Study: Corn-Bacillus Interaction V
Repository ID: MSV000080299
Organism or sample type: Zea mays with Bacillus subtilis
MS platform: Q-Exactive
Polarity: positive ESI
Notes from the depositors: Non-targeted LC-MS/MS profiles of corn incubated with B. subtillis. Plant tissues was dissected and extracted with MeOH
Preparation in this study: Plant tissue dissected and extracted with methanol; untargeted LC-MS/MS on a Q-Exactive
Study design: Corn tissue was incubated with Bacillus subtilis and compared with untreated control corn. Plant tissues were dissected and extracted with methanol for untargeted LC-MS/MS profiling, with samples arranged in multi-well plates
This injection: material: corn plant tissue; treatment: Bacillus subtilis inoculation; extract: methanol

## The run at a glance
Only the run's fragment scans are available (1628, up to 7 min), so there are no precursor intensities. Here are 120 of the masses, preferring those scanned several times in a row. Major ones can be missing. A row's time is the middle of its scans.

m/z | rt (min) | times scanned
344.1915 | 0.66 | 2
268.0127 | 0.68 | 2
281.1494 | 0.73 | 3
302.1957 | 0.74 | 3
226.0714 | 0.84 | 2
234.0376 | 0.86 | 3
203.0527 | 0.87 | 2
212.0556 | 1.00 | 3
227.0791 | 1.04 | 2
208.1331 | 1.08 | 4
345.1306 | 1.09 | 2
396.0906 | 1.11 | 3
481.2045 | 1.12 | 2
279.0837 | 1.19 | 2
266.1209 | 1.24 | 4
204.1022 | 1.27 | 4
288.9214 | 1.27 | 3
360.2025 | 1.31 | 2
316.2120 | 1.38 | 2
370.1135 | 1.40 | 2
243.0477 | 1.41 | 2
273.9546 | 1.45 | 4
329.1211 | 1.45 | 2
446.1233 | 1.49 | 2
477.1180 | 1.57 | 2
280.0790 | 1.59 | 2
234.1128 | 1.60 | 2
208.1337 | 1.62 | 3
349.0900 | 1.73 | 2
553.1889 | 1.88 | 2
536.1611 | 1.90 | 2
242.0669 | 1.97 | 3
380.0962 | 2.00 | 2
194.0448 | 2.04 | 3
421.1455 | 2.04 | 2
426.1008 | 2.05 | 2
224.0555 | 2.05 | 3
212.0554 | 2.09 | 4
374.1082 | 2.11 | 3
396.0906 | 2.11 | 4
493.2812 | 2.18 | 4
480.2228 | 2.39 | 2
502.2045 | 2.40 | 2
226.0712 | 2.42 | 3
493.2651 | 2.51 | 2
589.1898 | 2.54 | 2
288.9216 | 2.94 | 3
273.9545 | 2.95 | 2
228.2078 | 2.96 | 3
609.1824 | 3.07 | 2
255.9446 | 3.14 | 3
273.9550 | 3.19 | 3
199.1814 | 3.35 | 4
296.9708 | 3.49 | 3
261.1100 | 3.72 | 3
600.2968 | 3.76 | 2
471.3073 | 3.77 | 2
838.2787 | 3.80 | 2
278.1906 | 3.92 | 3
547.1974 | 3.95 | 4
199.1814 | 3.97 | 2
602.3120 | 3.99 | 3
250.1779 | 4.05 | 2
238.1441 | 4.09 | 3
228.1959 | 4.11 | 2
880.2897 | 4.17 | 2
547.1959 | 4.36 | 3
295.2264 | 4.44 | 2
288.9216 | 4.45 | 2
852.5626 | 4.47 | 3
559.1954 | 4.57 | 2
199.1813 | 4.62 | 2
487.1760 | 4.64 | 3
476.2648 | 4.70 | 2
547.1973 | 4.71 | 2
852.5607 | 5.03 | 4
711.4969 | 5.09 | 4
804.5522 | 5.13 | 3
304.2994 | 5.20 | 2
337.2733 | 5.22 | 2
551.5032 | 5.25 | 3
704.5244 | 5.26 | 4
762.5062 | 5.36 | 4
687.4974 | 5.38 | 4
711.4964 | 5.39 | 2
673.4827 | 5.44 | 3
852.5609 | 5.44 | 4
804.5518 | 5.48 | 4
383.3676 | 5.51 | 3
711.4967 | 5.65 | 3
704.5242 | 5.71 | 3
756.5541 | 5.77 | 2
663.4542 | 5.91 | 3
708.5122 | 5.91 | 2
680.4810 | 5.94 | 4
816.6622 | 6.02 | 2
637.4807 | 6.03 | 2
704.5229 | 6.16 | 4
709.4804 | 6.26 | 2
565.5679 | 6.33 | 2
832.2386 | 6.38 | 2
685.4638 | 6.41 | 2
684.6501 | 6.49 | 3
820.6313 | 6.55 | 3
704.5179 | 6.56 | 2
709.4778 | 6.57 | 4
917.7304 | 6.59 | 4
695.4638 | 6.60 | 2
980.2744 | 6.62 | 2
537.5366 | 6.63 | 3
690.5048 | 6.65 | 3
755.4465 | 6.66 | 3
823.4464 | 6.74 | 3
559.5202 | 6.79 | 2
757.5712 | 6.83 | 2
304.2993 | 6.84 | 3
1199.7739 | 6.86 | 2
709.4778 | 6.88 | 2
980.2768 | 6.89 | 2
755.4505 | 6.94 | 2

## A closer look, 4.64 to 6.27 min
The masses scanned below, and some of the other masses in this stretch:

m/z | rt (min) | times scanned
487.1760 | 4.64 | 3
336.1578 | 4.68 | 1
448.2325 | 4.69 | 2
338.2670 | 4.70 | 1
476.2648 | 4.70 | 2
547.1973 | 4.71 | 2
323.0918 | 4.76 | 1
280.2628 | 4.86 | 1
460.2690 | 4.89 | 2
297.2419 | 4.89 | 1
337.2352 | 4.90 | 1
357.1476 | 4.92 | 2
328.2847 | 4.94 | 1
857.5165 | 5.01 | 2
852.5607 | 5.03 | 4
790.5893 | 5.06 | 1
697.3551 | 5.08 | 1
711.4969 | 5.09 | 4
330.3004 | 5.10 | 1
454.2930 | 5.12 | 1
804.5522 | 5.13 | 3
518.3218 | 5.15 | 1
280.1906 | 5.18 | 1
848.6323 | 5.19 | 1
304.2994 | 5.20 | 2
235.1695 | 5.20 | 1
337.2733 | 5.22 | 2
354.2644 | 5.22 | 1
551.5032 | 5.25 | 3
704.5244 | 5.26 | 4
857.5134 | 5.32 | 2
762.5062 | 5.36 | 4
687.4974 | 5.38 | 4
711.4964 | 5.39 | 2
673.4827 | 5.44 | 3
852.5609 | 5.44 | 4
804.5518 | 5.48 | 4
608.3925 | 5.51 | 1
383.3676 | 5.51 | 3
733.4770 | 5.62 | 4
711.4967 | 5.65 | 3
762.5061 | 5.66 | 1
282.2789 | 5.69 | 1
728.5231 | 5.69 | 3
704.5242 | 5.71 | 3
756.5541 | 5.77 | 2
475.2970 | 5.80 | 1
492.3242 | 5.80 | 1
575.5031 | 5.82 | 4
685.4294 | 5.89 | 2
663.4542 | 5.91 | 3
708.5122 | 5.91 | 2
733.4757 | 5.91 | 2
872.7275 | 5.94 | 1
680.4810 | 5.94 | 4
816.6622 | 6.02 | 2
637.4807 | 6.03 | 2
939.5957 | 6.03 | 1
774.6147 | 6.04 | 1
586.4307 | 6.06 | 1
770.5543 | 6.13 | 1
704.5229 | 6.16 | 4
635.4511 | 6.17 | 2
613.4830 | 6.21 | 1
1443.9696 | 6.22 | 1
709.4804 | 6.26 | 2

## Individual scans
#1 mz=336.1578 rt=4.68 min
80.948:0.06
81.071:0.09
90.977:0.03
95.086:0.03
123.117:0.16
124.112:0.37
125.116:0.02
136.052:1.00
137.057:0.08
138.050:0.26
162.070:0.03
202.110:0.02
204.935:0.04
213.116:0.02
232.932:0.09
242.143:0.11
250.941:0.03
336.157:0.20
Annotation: By mass alone: 124.112 C8H14N+, 123.117 C9H15+, 81.071 C6H9+. Formula: undetermined. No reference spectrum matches.

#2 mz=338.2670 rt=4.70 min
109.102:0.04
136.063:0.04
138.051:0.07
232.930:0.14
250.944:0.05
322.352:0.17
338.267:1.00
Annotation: The ion is C18H37NNaO3+. This ion alone may not settle the call.

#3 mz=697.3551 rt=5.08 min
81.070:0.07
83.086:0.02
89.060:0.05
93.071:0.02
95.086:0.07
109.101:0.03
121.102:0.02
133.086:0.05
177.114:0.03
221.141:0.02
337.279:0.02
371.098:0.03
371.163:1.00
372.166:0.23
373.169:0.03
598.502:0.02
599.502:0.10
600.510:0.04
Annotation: By mass alone: 95.086 C7H11+, 89.060 C4H9O2+, 81.070 C6H9+. Ranked ion formulas (unconfirmed): C34H53N2O13+ 0.10. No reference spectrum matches.

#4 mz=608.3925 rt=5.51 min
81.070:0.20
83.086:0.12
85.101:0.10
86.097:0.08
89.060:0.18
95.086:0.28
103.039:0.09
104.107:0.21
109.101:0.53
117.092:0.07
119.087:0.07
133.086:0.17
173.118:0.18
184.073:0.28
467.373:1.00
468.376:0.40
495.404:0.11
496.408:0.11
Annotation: Best ion formula, uncertain: C30H59NO9P+. Likely class: Glycerophospholipids.
Annotated peaks: 81.070 C6H9+; 83.086 C6H11+; 85.101 C6H13+; 86.097 C5H12N+; 89.060 C4H9O2+; 95.086 C7H11+; 103.039 C4H7O3+; 104.107 C5H14NO+; 109.101 C8H13+; 133.086 C6H13O3+; 173.118 C9H17O3+; 184.073 C5H15NO4P+; 467.373 C28H51O5+ (loss of C2H8NO4P)

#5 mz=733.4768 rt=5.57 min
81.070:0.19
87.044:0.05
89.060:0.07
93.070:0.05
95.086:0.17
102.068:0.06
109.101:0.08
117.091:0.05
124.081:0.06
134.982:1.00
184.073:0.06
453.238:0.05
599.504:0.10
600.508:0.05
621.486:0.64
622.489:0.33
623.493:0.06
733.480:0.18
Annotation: Tentatively CCCCCC=CCC=CCCCCCCCC(=O)OCC(COP(=O)(O)OC)OC(=O)CCCCCCCC=CCC=CCCCCC or a related isomer (C40H71O8P, [M+Na]+). A better scan would help confirm this.
Annotated peaks: 81.070 C6H9+; 87.044 C4H7O2+; 93.070 C7H9+; 95.086 C7H11+; 109.101 C8H13+; 117.091 C6H13O2+; 134.982 CH5NaO4P+; 453.238 C22H39NaO6P+; 733.480 precursor

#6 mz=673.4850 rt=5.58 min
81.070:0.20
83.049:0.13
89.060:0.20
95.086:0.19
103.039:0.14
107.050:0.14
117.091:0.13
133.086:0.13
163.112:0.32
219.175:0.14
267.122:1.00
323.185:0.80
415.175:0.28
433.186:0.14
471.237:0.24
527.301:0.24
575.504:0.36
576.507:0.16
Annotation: Ion C37H70O8P+, likely [M+H]+ of C37H69O8P; structure open. Likely class: Glycerophospholipids. A better scan would help confirm this.
Annotated peaks: 81.070 C6H9+; 83.049 C5H7O+; 95.086 C7H11+; 103.039 C4H7O3+; 117.091 C6H13O2+; 163.112 C11H15O+; 219.175 C15H23O+; 267.122 C14H19O5+; 323.185 C18H27O5+; 575.504 C37H67O4+ (loss of H3PO4)

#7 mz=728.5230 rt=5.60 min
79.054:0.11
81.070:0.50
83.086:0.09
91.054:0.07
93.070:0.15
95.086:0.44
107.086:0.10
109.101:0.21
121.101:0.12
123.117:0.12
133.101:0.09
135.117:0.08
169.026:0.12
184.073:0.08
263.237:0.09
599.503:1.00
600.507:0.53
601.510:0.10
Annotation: Best ion formula, uncertain: C40H75NO8P+.
Annotated peaks: 79.054 C6H7+; 81.070 C6H9+; 83.086 C6H11+; 91.054 C7H7+; 93.070 C7H9+; 95.086 C7H11+; 107.086 C8H11+; 109.101 C8H13+; 121.101 C9H13+; 123.117 C9H15+; 133.101 C10H13+; 135.117 C10H15+; 169.026 C4H10O5P+; 184.073 C5H15NO4P+; 263.237 C18H31O+; 599.503 C39H67O4+

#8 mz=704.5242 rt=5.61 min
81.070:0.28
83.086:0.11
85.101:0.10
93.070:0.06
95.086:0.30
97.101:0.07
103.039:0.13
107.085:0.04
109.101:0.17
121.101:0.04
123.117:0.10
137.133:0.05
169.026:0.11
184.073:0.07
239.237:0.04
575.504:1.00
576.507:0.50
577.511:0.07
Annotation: Ion C38H75NO8P+, likely [M+NH4]+ of C38H71O8P; structure open.
Annotated peaks: 81.070 C6H9+; 83.086 C6H11+; 85.101 C6H13+; 93.070 C7H9+; 95.086 C7H11+; 97.101 C7H13+; 103.039 C4H7O3+; 107.085 C8H11+; 109.101 C8H13+; 121.101 C9H13+; 123.117 C9H15+; 137.133 C10H17+; 169.026 C4H10O5P+; 184.073 C5H15NO4P+; 239.237 C16H31O+; 575.504 C37H67O4+

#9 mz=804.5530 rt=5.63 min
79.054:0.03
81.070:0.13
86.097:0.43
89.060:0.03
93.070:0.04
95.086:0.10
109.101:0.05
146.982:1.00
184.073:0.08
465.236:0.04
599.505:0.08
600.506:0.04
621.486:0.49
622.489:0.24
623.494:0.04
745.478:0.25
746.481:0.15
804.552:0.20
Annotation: A weak lead: PC 36:4, C44H80NO8P, [M+Na]+.
Annotated peaks: 81.070 C6H9+; 86.097 C5H12N+; 95.086 C7H11+; 109.101 C8H13+; 146.982 C2H5NaO4P+; 599.505 C39H67O4+; 745.478 C41H71NaO8P+ (loss of C3H9N); 804.552 precursor

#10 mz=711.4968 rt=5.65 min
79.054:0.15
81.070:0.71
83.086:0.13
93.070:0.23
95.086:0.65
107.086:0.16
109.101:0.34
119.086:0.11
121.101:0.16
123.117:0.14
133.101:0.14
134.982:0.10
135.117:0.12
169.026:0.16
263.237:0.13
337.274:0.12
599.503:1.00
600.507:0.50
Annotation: Likely CCCCCC=CCC=CCCCCCCCC(=O)OCC(COP(=O)(O)OC)OC(=O)CCCCCCCC=CCC=CCCCCC or a close isomer (C40H71O8P, [M+H]+).
Annotated peaks: 79.054 C6H7+; 81.070 C6H9+; 83.086 C6H11+; 93.070 C7H9+; 95.086 C7H11+; 107.086 C8H11+; 109.101 C8H13+; 119.086 C9H11+; 121.101 C9H13+; 123.117 C9H15+; 133.101 C10H13+; 135.117 C10H15+; 169.026 C4H10O5P+; 263.237 C18H31O+; 337.274 C21H37O3+; 599.503 C39H67O4+ (loss of CH5O4P)
Structure candidates for C40H71O8P [M+H]+, most likely first: CCCCCC=CCC=CCCCCCCCC(=O)OCC(COP(=O)(O)OC)OC(=O)CCCCCCCC=CCC=CCCCCC, p=0.22; not listed, p=0.78

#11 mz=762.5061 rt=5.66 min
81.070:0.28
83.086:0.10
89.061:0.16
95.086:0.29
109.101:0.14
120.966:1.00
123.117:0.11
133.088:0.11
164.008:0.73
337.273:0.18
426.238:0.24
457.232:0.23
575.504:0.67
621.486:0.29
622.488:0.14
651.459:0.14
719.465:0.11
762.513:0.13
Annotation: The ion is C41H74NNaO8P+. Likely class: Glycerophospholipids. A better scan would help confirm this.
Annotated peaks: 81.070 C6H9+; 83.086 C6H11+; 95.086 C7H11+; 109.101 C8H13+; 123.117 C9H15+; 164.008 C2H8NNaO4P+; 426.238 C20H38NNaO5P+; 457.232 C21H39NaO7P+; 621.486 C39H66NaO4+ (loss of C2H8NO4P); 719.465 C39H69NaO8P+ (loss of C2H5N); 762.513 precursor

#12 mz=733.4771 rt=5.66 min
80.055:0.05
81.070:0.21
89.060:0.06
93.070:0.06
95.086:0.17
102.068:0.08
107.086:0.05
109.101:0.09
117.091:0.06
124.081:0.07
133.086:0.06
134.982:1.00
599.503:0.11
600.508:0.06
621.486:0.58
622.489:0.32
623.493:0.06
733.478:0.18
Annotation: Tentatively CCCCCC=CCC=CCCCCCCCC(=O)OCC(COP(=O)(O)OC)OC(=O)CCCCCCCC=CCC=CCCCCC or a related isomer (C40H71O8P, [M+Na]+). A better scan would help confirm this.
Annotated peaks: 81.070 C6H9+; 93.070 C7H9+; 95.086 C7H11+; 107.086 C8H11+; 109.101 C8H13+; 117.091 C6H13O2+; 134.982 CH5NaO4P+; 733.478 precursor

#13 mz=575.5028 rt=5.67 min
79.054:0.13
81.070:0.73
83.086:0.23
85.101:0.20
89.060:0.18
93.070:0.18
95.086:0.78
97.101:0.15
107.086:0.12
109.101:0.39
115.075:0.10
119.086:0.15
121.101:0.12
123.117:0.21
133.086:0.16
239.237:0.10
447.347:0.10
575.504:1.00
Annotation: Ion C37H67O4+, likely [M+H-H2O]+ of C37H68O5; structure open.
Annotated peaks: 79.054 C6H7+; 81.070 C6H9+; 83.086 C6H11+; 85.101 C6H13+; 93.070 C7H9+; 95.086 C7H11+; 97.101 C7H13+; 107.086 C8H11+; 109.101 C8H13+; 115.075 C6H11O2+; 119.086 C9H11+; 121.101 C9H13+; 123.117 C9H15+; 239.237 C16H31O+; 447.347 C28H47O4+ (loss of C9H20); 575.504 precursor

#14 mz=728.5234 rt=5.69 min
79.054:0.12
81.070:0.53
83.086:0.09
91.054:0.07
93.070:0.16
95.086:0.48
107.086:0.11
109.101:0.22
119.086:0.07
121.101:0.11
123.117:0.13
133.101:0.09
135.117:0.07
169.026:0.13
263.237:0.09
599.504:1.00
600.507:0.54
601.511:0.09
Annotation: Likely CCCCCC=CCC=CCCCCCCCC(=O)OCC(COP(=O)(O)OC)OC(=O)CCCCCCCC=CCC=CCCCCC or a close isomer (C40H71O8P, [M+NH4]+).
Annotated peaks: 79.054 C6H7+; 81.070 C6H9+; 83.086 C6H11+; 91.054 C7H7+; 93.070 C7H9+; 95.086 C7H11+; 107.086 C8H11+; 109.101 C8H13+; 119.086 C9H11+; 121.101 C9H13+; 123.117 C9H15+; 133.101 C10H13+; 135.117 C10H15+; 169.026 C4H10O5P+; 263.237 C18H31O+; 599.504 C39H67O4+

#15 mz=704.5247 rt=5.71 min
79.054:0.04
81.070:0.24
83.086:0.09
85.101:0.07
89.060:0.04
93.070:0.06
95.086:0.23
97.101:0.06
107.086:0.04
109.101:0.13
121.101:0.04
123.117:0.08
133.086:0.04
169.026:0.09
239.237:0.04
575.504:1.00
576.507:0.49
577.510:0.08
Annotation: Ion C38H75NO8P+, likely [M+NH4]+ of C38H71O8P; structure open.
Annotated peaks: 81.070 C6H9+; 83.086 C6H11+; 85.101 C6H13+; 93.070 C7H9+; 95.086 C7H11+; 97.101 C7H13+; 107.086 C8H11+; 109.101 C8H13+; 121.101 C9H13+; 123.117 C9H15+; 169.026 C4H10O5P+; 575.504 C37H67O4+

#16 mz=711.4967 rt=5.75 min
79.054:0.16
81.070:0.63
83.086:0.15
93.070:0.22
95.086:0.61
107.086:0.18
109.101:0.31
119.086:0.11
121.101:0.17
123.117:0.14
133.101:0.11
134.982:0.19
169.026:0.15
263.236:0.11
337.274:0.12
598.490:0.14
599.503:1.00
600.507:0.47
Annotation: Likely CCCCCC=CCC=CCCCCCCCC(=O)OCC(COP(=O)(O)OC)OC(=O)CCCCCCCC=CCC=CCCCCC or a close isomer (C40H71O8P, [M+H]+).
Annotated peaks: 79.054 C6H7+; 81.070 C6H9+; 83.086 C6H11+; 93.070 C7H9+; 95.086 C7H11+; 107.086 C8H11+; 109.101 C8H13+; 119.086 C9H11+; 121.101 C9H13+; 123.117 C9H15+; 133.101 C10H13+; 169.026 C4H10O5P+; 263.236 C18H31O+; 337.274 C21H37O3+; 599.503 C39H67O4+ (loss of CH5O4P)
Structure candidates for C40H71O8P [M+H]+, most likely first: CCCCCC=CCC=CCCCCCCCC(=O)OCC(COP(=O)(O)OC)OC(=O)CCCCCCCC=CCC=CCCCCC, p=0.22; not listed, p=0.78

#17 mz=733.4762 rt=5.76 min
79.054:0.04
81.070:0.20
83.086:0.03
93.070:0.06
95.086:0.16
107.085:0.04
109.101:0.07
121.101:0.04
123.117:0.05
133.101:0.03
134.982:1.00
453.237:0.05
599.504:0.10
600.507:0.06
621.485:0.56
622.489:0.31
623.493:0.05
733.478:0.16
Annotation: Tentatively CCCCCC=CCC=CCCCCCCCC(=O)OCC(COP(=O)(O)OC)OC(=O)CCCCCCCC=CCC=CCCCCC or a related isomer (C40H71O8P, [M+Na]+). A better scan would help confirm this.
Annotated peaks: 79.054 C6H7+; 81.070 C6H9+; 93.070 C7H9+; 95.086 C7H11+; 109.101 C8H13+; 121.101 C9H13+; 123.117 C9H15+; 134.982 CH5NaO4P+; 453.237 C22H39NaO6P+; 733.478 precursor

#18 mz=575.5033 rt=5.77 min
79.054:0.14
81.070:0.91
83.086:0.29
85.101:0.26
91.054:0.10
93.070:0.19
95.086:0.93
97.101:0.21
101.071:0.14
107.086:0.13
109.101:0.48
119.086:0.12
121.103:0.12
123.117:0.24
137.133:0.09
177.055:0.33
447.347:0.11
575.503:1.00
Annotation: Best ion formula, uncertain: C37H67O4+. The call may need more than this one scan.
Annotated peaks: 79.054 C6H7+; 81.070 C6H9+; 83.086 C6H11+; 85.101 C6H13+; 91.054 C7H7+; 93.070 C7H9+; 95.086 C7H11+; 97.101 C7H13+; 107.086 C8H11+; 109.101 C8H13+; 119.086 C9H11+; 123.117 C9H15+; 137.133 C10H17+; 177.055 C10H9O3+; 447.347 C28H47O4+ (loss of C9H20); 575.503 precursor

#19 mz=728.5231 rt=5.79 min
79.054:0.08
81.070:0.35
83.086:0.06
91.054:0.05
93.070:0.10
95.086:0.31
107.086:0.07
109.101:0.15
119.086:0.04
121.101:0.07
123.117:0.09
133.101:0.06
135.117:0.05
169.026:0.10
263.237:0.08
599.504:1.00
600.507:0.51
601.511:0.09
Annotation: Likely CCCCCC=CCC=CCCCCCCCC(=O)OCC(COP(=O)(O)OC)OC(=O)CCCCCCCC=CCC=CCCCCC or a close isomer (C40H71O8P, [M+NH4]+).
Annotated peaks: 79.054 C6H7+; 81.070 C6H9+; 83.086 C6H11+; 91.054 C7H7+; 93.070 C7H9+; 95.086 C7H11+; 107.086 C8H11+; 109.101 C8H13+; 119.086 C9H11+; 121.101 C9H13+; 123.117 C9H15+; 133.101 C10H13+; 135.117 C10H15+; 169.026 C4H10O5P+; 263.237 C18H31O+; 599.504 C39H67O4+

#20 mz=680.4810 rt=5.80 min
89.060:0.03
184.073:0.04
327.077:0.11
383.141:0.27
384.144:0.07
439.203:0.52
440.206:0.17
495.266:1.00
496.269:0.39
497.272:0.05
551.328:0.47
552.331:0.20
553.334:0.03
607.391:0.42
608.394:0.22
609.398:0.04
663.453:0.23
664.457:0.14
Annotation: Likely Tris(2,4-di-tert-butylphenyl)phosphate, CC(C)(C)c1ccc(OP(=O)(Oc2ccc(C(C)(C)C)cc2C(C)(C)C)Oc2ccc(C(C)(C)C)cc2C(C)(C)C)c(C(C)(C)C)c1 (C42H63O4P, [M+NH4]+). Likely class: Organic phosphoric acids and derivatives.
Annotated peaks: 327.077 C18H16O4P+; 383.141 C22H24O4P+; 439.203 C26H32O4P+; 495.266 C30H40O4P+ (loss of C12H27N); 551.328 C34H48O4P+ (loss of C8H19N); 607.391 C38H56O4P+ (loss of C4H11N); 663.453 C42H64O4P+ (loss of NH3)
Structure candidates for C42H63O4P [M+NH4]+, most likely first: Tris(2,4-di-tert-butylphenyl)phosphate, CC(C)(C)c1ccc(OP(=O)(Oc2ccc(C(C)(C)C)cc2C(C)(C)C)Oc2ccc(C(C)(C)C)cc2C(C)(C)C)c(C(C)(C)C)c1, p=0.85; not listed, p=0.15

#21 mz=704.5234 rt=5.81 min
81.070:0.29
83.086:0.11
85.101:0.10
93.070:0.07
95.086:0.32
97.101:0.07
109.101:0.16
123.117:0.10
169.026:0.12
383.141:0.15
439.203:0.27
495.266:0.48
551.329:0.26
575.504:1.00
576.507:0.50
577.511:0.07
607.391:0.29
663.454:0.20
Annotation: Tentatively CCCCC=CCC=CCCCCCCCC(=O)OC(COC(=O)CCCCCCCCCCCCCCCC)COP(=O)(O)OC or a related isomer (C38H71O8P, [M+NH4]+).

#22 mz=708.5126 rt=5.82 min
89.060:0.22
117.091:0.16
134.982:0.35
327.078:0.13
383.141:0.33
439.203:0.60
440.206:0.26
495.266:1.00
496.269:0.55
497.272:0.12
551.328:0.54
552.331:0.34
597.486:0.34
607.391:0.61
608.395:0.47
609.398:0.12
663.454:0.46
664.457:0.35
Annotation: Neutral losses: C2H7N to 663.454. By mass alone: 89.060 C4H9O2+. Formula: undetermined. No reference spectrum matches.

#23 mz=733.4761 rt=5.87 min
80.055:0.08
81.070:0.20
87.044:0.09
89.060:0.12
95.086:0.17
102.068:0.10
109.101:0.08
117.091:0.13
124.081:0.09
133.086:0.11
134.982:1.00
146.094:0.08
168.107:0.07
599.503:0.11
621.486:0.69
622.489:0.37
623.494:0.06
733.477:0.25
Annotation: Tentatively CCCCCC=CCC=CCCCCCCCC(=O)OCC(COP(=O)(O)OC)OC(=O)CCCCCCCC=CCC=CCCCCC or a related isomer (C40H71O8P, [M+Na]+). A better scan would help confirm this.
Annotated peaks: 81.070 C6H9+; 87.044 C4H7O2+; 95.086 C7H11+; 109.101 C8H13+; 117.091 C6H13O2+; 134.982 CH5NaO4P+; 733.477 precursor

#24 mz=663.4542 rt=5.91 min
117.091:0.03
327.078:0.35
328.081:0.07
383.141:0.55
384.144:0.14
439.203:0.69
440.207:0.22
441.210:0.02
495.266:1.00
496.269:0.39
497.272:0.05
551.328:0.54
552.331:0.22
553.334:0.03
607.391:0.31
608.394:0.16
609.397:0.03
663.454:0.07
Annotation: Elutes with scan 20, and the two masses fit one molecule, C42H63O4P, as [M+NH4]+ there and [M+H]+ here. C42H63O4P, seen as [M+H]+. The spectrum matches Tris(2,4-di-tert-butylphenyl)phosphate, CC(C)(C)c1ccc(OP(=O)(Oc2ccc(C(C)(C)C)cc2C(C)(C)C)Oc2ccc(C(C)(C)C)cc2C(C)(C)C)c(C(C)(C)C)c1 (MSI level 2).
Annotated peaks: 327.078 C18H16O4P+; 383.141 C22H24O4P+; 439.203 C26H32O4P+; 495.266 C30H40O4P+ (loss of C12H24); 551.328 C34H48O4P+ (loss of C8H16); 607.391 C38H56O4P+ (loss of C4H8); 663.454 precursor

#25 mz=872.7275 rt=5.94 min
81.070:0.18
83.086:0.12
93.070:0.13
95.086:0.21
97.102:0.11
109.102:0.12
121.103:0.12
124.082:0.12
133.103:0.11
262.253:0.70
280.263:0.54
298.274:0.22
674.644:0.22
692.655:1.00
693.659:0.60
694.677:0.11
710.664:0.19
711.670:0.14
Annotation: By mass alone: 95.086 C7H11+, 93.070 C7H9+, 83.086 C6H11+, 81.070 C6H9+. Formula: undetermined. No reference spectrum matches.

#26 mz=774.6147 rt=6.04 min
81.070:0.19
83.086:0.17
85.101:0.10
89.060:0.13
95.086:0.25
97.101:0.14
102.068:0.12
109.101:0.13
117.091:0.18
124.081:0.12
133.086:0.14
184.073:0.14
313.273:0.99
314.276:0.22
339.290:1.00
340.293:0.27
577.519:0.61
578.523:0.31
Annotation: By mass alone: 133.086 C6H13O3+, 117.091 C6H13O2+, 109.101 C8H13+, 97.101 C7H13+, 95.086 C7H11+, 89.060 C4H9O2+, 85.101 C6H13+, 83.086 C6H11+, 81.070 C6H9+. Formula: undetermined. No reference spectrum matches.

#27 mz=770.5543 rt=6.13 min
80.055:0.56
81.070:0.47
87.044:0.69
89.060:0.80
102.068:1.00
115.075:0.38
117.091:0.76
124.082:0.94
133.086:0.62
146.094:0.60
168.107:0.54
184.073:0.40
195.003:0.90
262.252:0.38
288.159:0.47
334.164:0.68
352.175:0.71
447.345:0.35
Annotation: By mass alone: 133.086 C6H13O3+, 89.060 C4H9O2+, 87.044 C4H7O2+, 81.070 C6H9+. Formula: undetermined. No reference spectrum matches.

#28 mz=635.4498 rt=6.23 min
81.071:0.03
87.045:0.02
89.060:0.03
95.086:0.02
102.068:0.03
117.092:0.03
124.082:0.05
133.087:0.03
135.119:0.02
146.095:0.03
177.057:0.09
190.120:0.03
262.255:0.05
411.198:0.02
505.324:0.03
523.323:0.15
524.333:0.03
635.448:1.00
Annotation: Ion C35H64NaO8+, likely [M+Na]+ of C35H64O8; structure open.
Annotated peaks: 81.071 C6H9+; 87.045 C4H7O2+; 95.086 C7H11+; 117.092 C6H13O2+; 411.198 C19H32NaO8+; 523.323 C27H48NaO8+ (loss of C8H16); 635.448 precursor

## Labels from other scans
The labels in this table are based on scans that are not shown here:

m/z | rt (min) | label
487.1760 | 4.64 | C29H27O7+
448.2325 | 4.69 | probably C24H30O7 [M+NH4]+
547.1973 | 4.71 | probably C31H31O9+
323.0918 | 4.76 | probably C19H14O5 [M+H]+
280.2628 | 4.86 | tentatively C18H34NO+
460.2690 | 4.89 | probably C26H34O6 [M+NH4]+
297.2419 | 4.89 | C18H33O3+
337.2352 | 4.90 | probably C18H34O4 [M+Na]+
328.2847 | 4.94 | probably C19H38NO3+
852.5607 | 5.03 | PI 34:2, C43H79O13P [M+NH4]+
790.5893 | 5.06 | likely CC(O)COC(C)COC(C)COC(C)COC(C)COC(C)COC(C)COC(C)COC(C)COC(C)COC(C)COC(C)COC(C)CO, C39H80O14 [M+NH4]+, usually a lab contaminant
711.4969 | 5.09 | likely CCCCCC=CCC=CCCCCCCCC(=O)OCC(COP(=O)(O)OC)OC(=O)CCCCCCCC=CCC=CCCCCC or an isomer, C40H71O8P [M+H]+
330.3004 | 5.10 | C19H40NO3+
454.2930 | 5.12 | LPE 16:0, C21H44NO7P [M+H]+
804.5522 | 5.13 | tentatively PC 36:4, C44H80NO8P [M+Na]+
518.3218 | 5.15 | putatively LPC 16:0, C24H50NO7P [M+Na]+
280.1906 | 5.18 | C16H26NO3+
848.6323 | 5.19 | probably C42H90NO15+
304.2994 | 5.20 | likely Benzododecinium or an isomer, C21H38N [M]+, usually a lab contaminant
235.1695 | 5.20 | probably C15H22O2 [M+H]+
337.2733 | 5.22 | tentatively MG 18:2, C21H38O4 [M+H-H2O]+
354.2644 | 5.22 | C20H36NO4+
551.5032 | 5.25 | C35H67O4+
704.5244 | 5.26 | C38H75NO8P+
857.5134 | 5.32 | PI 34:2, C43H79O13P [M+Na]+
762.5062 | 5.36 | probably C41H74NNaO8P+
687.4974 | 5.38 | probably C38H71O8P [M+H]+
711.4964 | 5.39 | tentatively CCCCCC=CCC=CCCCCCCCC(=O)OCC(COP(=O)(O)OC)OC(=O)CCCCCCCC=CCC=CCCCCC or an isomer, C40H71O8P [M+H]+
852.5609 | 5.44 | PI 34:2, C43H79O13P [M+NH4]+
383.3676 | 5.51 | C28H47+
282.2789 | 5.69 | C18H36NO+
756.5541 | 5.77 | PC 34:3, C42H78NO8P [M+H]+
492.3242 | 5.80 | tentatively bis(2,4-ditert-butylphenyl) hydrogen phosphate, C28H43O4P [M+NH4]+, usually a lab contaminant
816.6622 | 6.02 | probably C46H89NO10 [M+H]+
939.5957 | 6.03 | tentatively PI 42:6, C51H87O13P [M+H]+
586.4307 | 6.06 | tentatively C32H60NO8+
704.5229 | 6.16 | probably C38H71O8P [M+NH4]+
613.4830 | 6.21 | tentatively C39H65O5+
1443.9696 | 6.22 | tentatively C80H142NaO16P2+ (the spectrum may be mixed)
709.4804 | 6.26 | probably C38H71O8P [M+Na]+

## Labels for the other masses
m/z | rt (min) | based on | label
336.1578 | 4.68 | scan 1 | unknown
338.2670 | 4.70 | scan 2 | probably C18H37NNaO3+
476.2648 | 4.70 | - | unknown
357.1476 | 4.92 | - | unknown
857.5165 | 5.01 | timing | probably [M+Na]+ of the molecule that gives 852.5607 (PI 34:2)
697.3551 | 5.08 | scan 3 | unknown
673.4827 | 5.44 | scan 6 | probably C37H69O8P [M+H]+
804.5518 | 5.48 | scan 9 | tentatively PC 36:4, C44H80NO8P [M+Na]+
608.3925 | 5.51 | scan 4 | tentatively C30H59NO9P+
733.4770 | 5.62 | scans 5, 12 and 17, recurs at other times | tentatively CCCCCC=CCC=CCCCCCCCC(=O)OCC(COP(=O)(O)OC)OC(=O)CCCCCCCC=CCC=CCCCCC or an isomer, C40H71O8P [M+Na]+ (perhaps background, or a peak's tail)
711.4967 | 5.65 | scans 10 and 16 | likely CCCCCC=CCC=CCCCCCCCC(=O)OCC(COP(=O)(O)OC)OC(=O)CCCCCCCC=CCC=CCCCCC or an isomer, C40H71O8P [M+H]+
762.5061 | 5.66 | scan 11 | probably C41H74NNaO8P+
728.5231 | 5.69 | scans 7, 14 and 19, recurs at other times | likely CCCCCC=CCC=CCCCCCCCC(=O)OCC(COP(=O)(O)OC)OC(=O)CCCCCCCC=CCC=CCCCCC or an isomer, C40H71O8P [M+NH4]+ (perhaps background, or a peak's tail)
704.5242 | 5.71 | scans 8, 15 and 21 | tentatively CCCCC=CCC=CCCCCCCCC(=O)OC(COC(=O)CCCCCCCCCCCCCCCC)COP(=O)(O)OC or an isomer, C38H71O8P [M+NH4]+
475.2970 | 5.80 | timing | probably [M+H]+ of the molecule that gives 492.3242 (C28H43O4P), usually a lab contaminant
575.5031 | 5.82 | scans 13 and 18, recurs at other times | probably C37H68O5 [M+H-H2O]+ (perhaps background, or a peak's tail)
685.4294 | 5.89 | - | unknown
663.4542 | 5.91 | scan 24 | putatively Tris(2,4-di-tert-butylphenyl)phosphate, C42H63O4P [M+H]+, usually a lab contaminant
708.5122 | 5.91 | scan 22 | unknown
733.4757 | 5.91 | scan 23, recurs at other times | tentatively CCCCCC=CCC=CCCCCCCCC(=O)OCC(COP(=O)(O)OC)OC(=O)CCCCCCCC=CCC=CCCCCC or an isomer, C40H71O8P [M+Na]+ (perhaps background, or a peak's tail)
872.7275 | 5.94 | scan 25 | unknown
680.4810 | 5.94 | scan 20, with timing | probably [M+NH4]+ of the molecule that gives 663.4542 (putatively Tris(2,4-di-tert-butylphenyl)phosphate), usually a lab contaminant
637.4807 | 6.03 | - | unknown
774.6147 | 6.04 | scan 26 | unknown
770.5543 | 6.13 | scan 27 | unknown
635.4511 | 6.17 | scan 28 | probably C35H64O8 [M+Na]+

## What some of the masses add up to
- At 5.03 min, 2 masses probably come from one molecule, PI 34:2 (C43H79O13P): 852.5607 [M+NH4]+ and 857.5165 [M+Na]+.
- At 5.80 min, 2 masses probably come from one molecule, tentatively bis(2,4-ditert-butylphenyl) hydrogen phosphate (C28H43O4P), usually a lab contaminant: 492.3242 [M+NH4]+ and 475.2970 [M+H]+.
- At 5.91 min, 2 masses probably come from one molecule, putatively Tris(2,4-di-tert-butylphenyl)phosphate (C42H63O4P), usually a lab contaminant: 663.4542 [M+H]+ and 680.4810 [M+NH4]+.